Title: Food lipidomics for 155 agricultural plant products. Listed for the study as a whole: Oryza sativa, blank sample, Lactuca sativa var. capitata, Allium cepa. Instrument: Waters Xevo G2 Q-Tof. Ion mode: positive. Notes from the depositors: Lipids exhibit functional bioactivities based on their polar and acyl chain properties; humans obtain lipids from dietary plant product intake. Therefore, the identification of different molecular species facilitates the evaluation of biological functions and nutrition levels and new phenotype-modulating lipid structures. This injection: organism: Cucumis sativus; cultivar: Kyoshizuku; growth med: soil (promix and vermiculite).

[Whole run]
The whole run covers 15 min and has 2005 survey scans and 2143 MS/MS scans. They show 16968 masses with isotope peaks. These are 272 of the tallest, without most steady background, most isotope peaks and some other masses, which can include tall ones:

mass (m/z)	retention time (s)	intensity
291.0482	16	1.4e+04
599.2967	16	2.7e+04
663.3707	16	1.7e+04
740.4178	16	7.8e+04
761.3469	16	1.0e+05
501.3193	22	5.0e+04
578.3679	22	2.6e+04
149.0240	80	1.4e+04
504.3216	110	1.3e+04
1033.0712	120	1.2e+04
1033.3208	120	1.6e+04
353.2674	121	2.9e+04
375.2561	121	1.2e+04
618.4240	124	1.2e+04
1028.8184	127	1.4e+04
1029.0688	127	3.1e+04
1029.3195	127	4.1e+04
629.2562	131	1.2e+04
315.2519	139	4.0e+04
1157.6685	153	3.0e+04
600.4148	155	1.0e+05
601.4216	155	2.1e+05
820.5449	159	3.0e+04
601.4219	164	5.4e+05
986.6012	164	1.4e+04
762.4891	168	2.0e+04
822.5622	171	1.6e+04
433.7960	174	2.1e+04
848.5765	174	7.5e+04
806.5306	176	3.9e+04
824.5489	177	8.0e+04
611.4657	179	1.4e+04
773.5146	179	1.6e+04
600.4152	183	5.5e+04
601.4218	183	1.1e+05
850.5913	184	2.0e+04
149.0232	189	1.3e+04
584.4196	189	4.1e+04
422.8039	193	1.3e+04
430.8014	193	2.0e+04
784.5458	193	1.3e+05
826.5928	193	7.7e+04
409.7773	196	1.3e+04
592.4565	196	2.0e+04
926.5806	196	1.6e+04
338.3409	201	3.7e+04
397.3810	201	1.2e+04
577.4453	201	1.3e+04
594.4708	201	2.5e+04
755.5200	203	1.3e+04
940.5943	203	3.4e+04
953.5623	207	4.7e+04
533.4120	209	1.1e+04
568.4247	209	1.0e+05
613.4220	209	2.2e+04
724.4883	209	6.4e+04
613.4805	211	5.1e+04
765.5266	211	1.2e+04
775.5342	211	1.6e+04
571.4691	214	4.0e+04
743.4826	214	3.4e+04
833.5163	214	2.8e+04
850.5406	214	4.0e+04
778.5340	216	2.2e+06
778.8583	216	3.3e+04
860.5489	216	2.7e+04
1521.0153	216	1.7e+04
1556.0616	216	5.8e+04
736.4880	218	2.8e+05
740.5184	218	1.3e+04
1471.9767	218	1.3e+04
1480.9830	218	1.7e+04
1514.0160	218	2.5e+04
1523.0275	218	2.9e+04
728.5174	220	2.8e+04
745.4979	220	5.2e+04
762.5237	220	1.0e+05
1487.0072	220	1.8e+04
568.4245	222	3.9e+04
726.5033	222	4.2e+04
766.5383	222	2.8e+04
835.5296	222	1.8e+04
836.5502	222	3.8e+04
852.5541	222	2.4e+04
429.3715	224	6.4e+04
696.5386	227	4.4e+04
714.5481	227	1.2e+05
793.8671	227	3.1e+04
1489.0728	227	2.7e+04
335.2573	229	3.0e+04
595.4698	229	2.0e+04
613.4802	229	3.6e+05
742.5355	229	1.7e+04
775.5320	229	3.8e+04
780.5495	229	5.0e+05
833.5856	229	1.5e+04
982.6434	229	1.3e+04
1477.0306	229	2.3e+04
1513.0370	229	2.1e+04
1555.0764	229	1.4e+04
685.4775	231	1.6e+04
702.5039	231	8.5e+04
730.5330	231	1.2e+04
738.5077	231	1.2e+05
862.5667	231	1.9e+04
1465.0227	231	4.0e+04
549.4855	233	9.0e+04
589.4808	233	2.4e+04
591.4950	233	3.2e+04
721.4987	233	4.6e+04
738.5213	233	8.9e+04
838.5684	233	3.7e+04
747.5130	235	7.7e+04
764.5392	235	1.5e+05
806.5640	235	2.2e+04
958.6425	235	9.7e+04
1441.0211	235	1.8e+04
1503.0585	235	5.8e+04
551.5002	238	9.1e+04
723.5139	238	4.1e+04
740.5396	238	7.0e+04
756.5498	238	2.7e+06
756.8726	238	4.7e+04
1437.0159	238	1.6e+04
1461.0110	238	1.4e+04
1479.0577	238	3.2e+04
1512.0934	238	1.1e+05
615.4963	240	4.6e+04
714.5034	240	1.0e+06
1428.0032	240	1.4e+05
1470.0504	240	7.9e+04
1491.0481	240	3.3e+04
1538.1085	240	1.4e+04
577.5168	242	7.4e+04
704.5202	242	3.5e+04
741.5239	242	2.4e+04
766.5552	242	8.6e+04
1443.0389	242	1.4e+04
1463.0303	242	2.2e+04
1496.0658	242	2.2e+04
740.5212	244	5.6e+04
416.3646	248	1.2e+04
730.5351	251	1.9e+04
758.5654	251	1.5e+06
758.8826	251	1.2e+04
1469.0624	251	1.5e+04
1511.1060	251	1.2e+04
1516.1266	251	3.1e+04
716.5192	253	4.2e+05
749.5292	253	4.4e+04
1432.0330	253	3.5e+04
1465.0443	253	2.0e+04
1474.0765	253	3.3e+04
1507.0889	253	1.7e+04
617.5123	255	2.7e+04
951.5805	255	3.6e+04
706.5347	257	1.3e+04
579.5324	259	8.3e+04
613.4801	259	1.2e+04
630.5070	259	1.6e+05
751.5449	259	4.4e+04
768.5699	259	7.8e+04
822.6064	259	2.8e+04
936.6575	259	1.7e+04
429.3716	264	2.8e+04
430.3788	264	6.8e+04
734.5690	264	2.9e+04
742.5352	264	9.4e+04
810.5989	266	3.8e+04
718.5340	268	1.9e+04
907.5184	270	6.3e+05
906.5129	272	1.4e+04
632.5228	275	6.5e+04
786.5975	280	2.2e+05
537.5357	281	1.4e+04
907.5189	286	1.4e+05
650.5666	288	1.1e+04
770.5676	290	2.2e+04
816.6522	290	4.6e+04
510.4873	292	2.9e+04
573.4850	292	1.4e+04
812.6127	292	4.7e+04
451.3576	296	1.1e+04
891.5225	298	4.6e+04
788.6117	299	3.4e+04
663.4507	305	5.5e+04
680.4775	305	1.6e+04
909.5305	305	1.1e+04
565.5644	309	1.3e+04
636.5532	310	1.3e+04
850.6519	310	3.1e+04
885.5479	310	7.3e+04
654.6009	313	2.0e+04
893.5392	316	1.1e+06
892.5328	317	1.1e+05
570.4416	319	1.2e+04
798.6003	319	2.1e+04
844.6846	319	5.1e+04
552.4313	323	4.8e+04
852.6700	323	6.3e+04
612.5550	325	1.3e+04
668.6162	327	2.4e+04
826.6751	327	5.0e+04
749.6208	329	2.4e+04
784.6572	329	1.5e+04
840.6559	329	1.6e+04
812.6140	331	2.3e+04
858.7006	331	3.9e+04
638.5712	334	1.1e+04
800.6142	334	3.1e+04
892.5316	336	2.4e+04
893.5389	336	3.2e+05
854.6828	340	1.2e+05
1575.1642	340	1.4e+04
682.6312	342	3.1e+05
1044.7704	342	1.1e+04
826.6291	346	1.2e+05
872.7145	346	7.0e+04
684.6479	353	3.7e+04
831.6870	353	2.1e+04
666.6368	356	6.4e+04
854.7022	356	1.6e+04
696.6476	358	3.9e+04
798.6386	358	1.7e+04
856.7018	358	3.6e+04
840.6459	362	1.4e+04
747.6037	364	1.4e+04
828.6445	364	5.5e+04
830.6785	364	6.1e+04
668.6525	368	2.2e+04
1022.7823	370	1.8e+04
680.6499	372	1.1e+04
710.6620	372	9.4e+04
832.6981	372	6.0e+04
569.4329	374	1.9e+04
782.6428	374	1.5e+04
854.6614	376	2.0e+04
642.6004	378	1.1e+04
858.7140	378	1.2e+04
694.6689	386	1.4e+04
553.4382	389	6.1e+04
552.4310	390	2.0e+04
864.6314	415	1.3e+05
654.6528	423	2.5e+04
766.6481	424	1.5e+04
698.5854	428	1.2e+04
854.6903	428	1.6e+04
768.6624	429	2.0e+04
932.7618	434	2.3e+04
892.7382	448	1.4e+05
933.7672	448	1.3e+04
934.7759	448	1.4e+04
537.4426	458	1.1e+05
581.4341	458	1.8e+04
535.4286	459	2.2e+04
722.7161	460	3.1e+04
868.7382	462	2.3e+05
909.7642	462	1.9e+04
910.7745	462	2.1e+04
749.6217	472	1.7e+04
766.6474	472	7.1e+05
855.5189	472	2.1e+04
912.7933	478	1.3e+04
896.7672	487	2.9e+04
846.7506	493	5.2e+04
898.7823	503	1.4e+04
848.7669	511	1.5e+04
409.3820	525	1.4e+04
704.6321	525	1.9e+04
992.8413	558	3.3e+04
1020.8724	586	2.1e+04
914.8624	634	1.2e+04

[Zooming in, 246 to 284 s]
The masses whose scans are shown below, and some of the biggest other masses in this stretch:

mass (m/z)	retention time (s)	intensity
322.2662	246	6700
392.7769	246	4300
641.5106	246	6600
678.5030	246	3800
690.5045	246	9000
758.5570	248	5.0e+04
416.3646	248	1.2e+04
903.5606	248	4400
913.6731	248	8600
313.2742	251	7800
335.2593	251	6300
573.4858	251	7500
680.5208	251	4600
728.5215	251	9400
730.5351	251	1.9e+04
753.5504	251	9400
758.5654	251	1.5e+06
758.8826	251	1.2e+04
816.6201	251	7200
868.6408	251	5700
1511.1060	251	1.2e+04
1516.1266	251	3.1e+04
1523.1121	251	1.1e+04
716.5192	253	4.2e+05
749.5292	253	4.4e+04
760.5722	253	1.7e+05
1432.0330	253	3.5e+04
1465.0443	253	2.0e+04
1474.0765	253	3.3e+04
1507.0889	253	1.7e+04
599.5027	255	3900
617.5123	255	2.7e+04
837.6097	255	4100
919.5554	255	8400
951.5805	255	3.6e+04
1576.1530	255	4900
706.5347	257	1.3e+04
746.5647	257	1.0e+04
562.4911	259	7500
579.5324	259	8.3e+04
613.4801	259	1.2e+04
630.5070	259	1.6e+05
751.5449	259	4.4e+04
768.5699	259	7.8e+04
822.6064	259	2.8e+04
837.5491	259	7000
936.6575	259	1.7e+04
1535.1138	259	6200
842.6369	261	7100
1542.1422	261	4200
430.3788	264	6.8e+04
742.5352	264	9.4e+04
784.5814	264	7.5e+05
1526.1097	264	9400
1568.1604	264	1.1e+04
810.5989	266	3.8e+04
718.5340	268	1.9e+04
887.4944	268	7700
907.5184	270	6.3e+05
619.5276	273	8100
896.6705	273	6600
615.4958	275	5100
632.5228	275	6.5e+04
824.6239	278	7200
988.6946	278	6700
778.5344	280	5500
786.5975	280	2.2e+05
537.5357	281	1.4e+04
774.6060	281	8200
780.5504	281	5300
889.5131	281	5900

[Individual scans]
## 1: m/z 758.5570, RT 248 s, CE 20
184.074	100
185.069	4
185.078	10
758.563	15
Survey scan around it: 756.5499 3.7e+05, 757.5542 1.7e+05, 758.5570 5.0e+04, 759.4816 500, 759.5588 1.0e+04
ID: Likely the lipid PC 34:3 (C42H78NO8P, [M+H]+). The selected precursor is its M+2 isotope peak.

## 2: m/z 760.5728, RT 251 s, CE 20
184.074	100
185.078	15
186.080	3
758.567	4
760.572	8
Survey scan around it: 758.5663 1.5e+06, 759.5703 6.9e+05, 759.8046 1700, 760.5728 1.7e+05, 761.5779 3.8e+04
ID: Likely the lipid PC 34:2 (C42H80NO8P, [M+H]+). The selected precursor is its M+2 isotope peak.

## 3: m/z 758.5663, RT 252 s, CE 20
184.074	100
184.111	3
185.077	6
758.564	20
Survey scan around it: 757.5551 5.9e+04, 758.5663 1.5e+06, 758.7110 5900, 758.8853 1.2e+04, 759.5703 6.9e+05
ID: A weak lead: PC 34:2, C42H80NO8P, [M+H]+.

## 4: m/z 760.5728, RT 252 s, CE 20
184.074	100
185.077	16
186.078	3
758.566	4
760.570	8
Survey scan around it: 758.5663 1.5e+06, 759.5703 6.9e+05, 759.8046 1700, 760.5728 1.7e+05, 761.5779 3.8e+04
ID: Likely the lipid PC 34:2 (C42H80NO8P, [M+H]+). The selected precursor is its M+2 isotope peak.

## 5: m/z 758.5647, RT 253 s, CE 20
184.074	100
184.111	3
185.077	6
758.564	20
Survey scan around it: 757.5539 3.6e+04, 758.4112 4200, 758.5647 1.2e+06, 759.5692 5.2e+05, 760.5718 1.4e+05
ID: A weak lead: PC 34:2, C42H80NO8P, [M+H]+.

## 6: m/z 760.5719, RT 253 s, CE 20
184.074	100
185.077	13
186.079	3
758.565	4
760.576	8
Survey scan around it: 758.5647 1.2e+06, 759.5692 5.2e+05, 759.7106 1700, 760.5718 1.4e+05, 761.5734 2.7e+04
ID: Likely the lipid PC 34:2 (C42H80NO8P, [M+H]+). The selected precursor is its M+2 isotope peak.

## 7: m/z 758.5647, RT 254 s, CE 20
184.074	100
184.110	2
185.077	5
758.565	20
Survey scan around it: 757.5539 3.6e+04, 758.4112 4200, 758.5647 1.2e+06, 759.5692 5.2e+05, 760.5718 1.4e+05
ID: A weak lead: PC 34:2, C42H80NO8P, [M+H]+.

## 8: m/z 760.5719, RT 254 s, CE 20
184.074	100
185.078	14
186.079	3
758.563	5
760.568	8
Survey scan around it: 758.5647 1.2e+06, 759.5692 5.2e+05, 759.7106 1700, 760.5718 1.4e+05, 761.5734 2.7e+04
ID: Likely the lipid PC 34:2 (C42H80NO8P, [M+H]+). The selected precursor is its M+2 isotope peak.

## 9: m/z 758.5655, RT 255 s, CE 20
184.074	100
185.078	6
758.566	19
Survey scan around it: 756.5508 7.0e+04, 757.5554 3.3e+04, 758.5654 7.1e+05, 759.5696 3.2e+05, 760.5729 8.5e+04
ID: A weak lead: PC 34:2, C42H80NO8P, [M+H]+.

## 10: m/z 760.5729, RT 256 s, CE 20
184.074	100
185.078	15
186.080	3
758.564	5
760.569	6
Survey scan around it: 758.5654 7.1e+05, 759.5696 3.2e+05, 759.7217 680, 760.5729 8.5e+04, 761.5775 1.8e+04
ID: Likely the lipid PC 34:2 (C42H80NO8P, [M+H]+). The selected precursor is its M+2 isotope peak.

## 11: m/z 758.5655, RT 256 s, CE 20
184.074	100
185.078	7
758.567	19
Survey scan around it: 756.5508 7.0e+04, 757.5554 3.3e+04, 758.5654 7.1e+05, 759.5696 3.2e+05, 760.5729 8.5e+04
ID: A weak lead: PC 34:2, C42H80NO8P, [M+H]+.

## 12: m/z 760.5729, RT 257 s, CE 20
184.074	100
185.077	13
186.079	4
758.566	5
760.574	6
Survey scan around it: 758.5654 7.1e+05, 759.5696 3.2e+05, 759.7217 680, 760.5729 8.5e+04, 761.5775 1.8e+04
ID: Likely the lipid PC 34:2 (C42H80NO8P, [M+H]+). The selected precursor is its M+2 isotope peak.

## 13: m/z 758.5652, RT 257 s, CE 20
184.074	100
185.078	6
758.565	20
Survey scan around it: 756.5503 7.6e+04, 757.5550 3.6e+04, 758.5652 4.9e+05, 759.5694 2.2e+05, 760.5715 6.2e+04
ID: A weak lead: PC 34:2, C42H80NO8P, [M+H]+.

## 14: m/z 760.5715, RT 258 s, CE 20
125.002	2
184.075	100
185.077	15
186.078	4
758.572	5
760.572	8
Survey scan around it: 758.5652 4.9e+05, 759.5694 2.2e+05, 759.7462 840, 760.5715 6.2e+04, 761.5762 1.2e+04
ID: Likely the lipid PC 34:2 (C42H80NO8P, [M+H]+). The selected precursor is its M+2 isotope peak.

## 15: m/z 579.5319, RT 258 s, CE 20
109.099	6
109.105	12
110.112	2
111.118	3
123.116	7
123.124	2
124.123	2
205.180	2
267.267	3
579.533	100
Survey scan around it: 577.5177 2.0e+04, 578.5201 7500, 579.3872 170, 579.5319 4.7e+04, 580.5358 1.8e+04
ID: Small ions: 111.118 C8H15+.

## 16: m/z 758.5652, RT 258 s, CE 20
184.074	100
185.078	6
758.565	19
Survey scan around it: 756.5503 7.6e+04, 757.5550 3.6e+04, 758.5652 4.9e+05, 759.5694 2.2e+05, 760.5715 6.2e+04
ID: A weak lead: PC 34:2, C42H80NO8P, [M+H]+.

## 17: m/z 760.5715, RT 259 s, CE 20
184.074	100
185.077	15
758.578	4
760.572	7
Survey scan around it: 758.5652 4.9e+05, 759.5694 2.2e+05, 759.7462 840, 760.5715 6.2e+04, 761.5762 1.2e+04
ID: Likely the lipid PC 34:2 (C42H80NO8P, [M+H]+). The selected precursor is its M+2 isotope peak.

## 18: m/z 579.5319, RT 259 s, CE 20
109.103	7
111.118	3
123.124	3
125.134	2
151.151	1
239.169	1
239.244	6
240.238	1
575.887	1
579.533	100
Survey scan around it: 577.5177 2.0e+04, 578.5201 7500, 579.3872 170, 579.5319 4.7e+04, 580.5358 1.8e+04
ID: Composition C37H71O4+; not identified further. A better scan would help confirm this.

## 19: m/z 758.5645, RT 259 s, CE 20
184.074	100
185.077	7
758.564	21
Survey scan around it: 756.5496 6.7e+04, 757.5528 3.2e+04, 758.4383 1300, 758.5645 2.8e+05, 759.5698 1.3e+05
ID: A weak lead: PC 34:2, C42H80NO8P, [M+H]+.

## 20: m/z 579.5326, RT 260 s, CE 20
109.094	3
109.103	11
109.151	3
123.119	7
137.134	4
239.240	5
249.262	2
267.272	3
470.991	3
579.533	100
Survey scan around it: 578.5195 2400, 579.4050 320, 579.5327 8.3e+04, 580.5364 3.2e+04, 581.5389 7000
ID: Composition C37H71O4+; not identified further. A better scan would help confirm this.

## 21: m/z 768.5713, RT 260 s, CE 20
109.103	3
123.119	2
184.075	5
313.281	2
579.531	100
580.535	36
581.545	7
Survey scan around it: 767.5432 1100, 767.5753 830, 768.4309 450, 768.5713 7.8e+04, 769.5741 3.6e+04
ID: Fragments are those of a phosphatidylglycerol (or its isomer BMP). Mass fits PG 34:0, C40H79O10P, as [M+NH4]+. Sum composition; the individual chains are not resolved.

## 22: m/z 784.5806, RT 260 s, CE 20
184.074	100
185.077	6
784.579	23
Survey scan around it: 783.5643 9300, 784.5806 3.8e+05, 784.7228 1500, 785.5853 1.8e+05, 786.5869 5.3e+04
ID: Likely formula C44H82NO8P ([M+H]+, ion C44H83NO8P+).

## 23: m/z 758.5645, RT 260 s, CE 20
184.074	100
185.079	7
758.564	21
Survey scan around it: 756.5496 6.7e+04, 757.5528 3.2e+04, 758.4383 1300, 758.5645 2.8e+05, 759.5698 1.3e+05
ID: Likely formula C42H80NO8P ([M+H]+, ion C42H81NO8P+).

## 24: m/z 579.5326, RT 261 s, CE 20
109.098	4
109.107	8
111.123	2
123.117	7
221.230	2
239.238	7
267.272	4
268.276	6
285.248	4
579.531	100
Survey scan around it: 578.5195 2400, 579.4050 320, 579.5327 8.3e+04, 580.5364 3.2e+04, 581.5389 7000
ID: Elutes with scan 21, whose fragments include this mass, so it may be a piece broken off in the ion source. Going by this scan only: Composition C37H71O4+; not identified further. A better scan would help confirm this.

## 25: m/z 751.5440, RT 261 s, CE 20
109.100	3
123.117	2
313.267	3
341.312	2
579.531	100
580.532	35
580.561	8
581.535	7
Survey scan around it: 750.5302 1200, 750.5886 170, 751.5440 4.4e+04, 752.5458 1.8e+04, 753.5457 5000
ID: Appears at about the same time as scan 21, and the two masses fit one molecule, C40H79O10P, as [M+NH4]+ there and [M+H]+ here. The ion is then C40H80O10P+.

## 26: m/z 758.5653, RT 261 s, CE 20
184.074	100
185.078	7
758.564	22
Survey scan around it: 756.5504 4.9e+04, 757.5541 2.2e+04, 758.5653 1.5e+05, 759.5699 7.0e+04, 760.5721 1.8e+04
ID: A weak lead: PC 34:2, C42H80NO8P, [M+H]+.

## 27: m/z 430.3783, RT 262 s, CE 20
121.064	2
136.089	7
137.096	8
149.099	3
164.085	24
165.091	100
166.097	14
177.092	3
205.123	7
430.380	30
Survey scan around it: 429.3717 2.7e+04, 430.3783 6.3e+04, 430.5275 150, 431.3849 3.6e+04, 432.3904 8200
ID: Ion formula probably C29H49O2+. The selected precursor is its M+1 isotope peak.

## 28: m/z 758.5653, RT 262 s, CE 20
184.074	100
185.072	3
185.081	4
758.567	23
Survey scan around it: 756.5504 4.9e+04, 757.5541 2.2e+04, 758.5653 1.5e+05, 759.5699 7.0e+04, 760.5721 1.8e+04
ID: Likely formula C42H80NO8P ([M+H]+, ion C42H81NO8P+). Class: Glycerophospholipids.
Peak formulas, by exact mass:
- 758.567 C42H81NO8P+ precursor
- 185.081 C9H13O4+

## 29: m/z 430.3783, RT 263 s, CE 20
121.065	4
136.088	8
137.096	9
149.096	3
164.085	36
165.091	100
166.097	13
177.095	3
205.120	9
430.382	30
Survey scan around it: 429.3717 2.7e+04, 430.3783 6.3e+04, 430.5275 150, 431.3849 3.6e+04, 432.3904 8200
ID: Ion formula probably C29H49O2+. The selected precursor is its M+1 isotope peak.

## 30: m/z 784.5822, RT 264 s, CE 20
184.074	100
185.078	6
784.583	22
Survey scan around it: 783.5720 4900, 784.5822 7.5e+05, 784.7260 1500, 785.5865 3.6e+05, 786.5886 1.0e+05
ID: Likely formula C44H82NO8P ([M+H]+, ion C44H83NO8P+). Class: Glycerophospholipids.

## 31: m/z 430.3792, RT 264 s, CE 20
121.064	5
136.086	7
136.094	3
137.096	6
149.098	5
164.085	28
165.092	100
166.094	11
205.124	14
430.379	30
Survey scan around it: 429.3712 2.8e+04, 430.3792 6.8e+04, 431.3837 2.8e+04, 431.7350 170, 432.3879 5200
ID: Ion formula probably C29H49O2+. The selected precursor is its M+1 isotope peak.

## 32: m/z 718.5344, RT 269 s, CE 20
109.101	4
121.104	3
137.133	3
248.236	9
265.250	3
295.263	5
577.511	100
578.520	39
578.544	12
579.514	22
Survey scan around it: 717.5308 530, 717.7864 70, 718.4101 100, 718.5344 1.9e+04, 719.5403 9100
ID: [M+H]+ of PE 34:1, C39H76NO8P (rule-based lipid annotation).
Peak formulas, by exact mass:
- 579.514 C33H72O5P+
- 295.263 C19H35O2+
- 248.236 C17H30N+
- 109.101 C8H13+

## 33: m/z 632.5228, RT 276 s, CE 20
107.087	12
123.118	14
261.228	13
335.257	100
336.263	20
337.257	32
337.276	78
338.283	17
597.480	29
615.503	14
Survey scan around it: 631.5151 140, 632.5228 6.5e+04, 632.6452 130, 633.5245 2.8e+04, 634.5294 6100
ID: Composition C39H70NO5+; not identified further.
Peak formulas, by exact mass:
- 615.503 C39H67O5+ (NH3 lost)
- 338.283 C24H36N+
- 337.276 C21H37O3+
- 335.257 C21H35O3+
- 123.118 C9H15+
- 107.087 C8H11+

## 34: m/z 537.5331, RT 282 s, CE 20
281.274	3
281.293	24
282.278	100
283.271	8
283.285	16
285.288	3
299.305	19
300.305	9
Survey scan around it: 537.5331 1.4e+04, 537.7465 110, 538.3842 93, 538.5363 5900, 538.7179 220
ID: Tentatively N-[2-(hexadecanoylamino)ethyl]hexadecanamide, CCCCCCCCCCCCCCCC(=O)NCCNC(=O)CCCCCCCCCCCCCCC or a related isomer (C34H68N2O2, [M+H]+).
Peak formulas, by exact mass:
- 299.305 C18H39N2O+
- 283.271 C17H35N2O+
- 282.278 C18H36NO+
- 281.293 C18H37N2+

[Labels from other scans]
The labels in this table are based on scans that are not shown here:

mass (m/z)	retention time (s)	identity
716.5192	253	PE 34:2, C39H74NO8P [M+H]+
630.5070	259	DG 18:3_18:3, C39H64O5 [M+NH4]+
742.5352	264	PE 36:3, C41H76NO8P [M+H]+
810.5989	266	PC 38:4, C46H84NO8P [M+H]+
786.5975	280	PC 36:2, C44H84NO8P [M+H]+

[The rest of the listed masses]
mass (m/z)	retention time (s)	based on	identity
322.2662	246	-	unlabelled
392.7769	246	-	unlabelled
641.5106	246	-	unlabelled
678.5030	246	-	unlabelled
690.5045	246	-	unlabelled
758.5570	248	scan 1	perhaps an isotope peak of C42H79NO8P+
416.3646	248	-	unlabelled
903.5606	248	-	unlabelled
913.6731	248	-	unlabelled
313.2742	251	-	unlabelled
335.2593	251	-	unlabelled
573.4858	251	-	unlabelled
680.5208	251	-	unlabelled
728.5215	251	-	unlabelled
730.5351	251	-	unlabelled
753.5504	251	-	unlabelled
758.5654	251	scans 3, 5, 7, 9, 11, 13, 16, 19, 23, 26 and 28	tentatively PC 34:2, C42H80NO8P [M+H]+
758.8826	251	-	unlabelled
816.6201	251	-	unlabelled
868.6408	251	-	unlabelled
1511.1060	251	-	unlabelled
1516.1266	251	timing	probably [2M+H]+ of the molecule that gives 758.5654 (tentatively PC 34:2)
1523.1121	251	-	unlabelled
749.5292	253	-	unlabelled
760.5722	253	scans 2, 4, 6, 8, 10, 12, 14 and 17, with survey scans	probably an isotope peak of 758.5654
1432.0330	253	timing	probably [2M+H]+ of the molecule that gives 716.5192 (PE 34:2)
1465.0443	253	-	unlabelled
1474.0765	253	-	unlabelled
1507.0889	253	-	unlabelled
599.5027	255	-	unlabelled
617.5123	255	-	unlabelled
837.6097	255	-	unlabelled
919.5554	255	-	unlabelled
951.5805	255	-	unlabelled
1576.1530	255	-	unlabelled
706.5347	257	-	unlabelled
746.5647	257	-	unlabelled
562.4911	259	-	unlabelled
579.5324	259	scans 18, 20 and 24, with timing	C37H71O4+, probably an in-source fragment of the molecule that gives 768.5699 (PG 34:0 or its isomer BMP)
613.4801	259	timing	probably [M+H]+ of the molecule that gives 630.5070 (DG 18:3_18:3)
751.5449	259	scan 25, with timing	probably [M+H]+ of the molecule that gives 768.5699 (PG 34:0 or its isomer BMP)
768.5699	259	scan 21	PG 34:0 or its isomer BMP, C40H79O10P [M+NH4]+
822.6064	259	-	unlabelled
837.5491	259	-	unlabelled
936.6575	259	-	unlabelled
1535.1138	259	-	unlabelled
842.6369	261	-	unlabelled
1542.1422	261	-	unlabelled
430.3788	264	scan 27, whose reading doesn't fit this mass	unlabelled
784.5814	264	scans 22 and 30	probably C44H82NO8P [M+H]+
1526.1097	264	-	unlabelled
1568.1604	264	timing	probably [2M+H]+ of the molecule that gives 784.5814 (C44H82NO8P)
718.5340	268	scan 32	PE 34:1, C39H76NO8P [M+H]+
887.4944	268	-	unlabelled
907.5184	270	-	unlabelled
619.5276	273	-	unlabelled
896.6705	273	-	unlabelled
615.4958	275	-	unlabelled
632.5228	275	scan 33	C39H70NO5+
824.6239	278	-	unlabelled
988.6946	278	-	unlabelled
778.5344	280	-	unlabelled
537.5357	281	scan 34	tentatively N-[2-(hexadecanoylamino)ethyl]hexadecanamide or an isomer, C34H68N2O2 [M+H]+, usually a lab contaminant
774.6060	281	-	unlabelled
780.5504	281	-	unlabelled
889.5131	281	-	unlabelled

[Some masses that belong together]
- At 251 s, 2 masses probably come from one molecule, tentatively PC 34:2 (C42H80NO8P): 758.5654 [M+H]+ and 1516.1266 [2M+H]+.
- At 253 s, 2 masses probably come from one molecule, PE 34:2 (C39H74NO8P): 716.5192 [M+H]+ and 1432.0330 [2M+H]+.
- At 259 s, 3 masses probably come from one molecule, PG 34:0 or its isomer BMP (C40H79O10P): 768.5699 [M+NH4]+, 751.5449 [M+H]+ and 579.5324 fragment.
- At 259 s, 2 masses probably come from one molecule, DG 18:3_18:3 (C39H64O5): 630.5070 [M+NH4]+ and 613.4801 [M+H]+.
- At 264 s, 2 masses probably come from one molecule, C44H82NO8P: 784.5814 [M+H]+ and 1568.1604 [2M+H]+.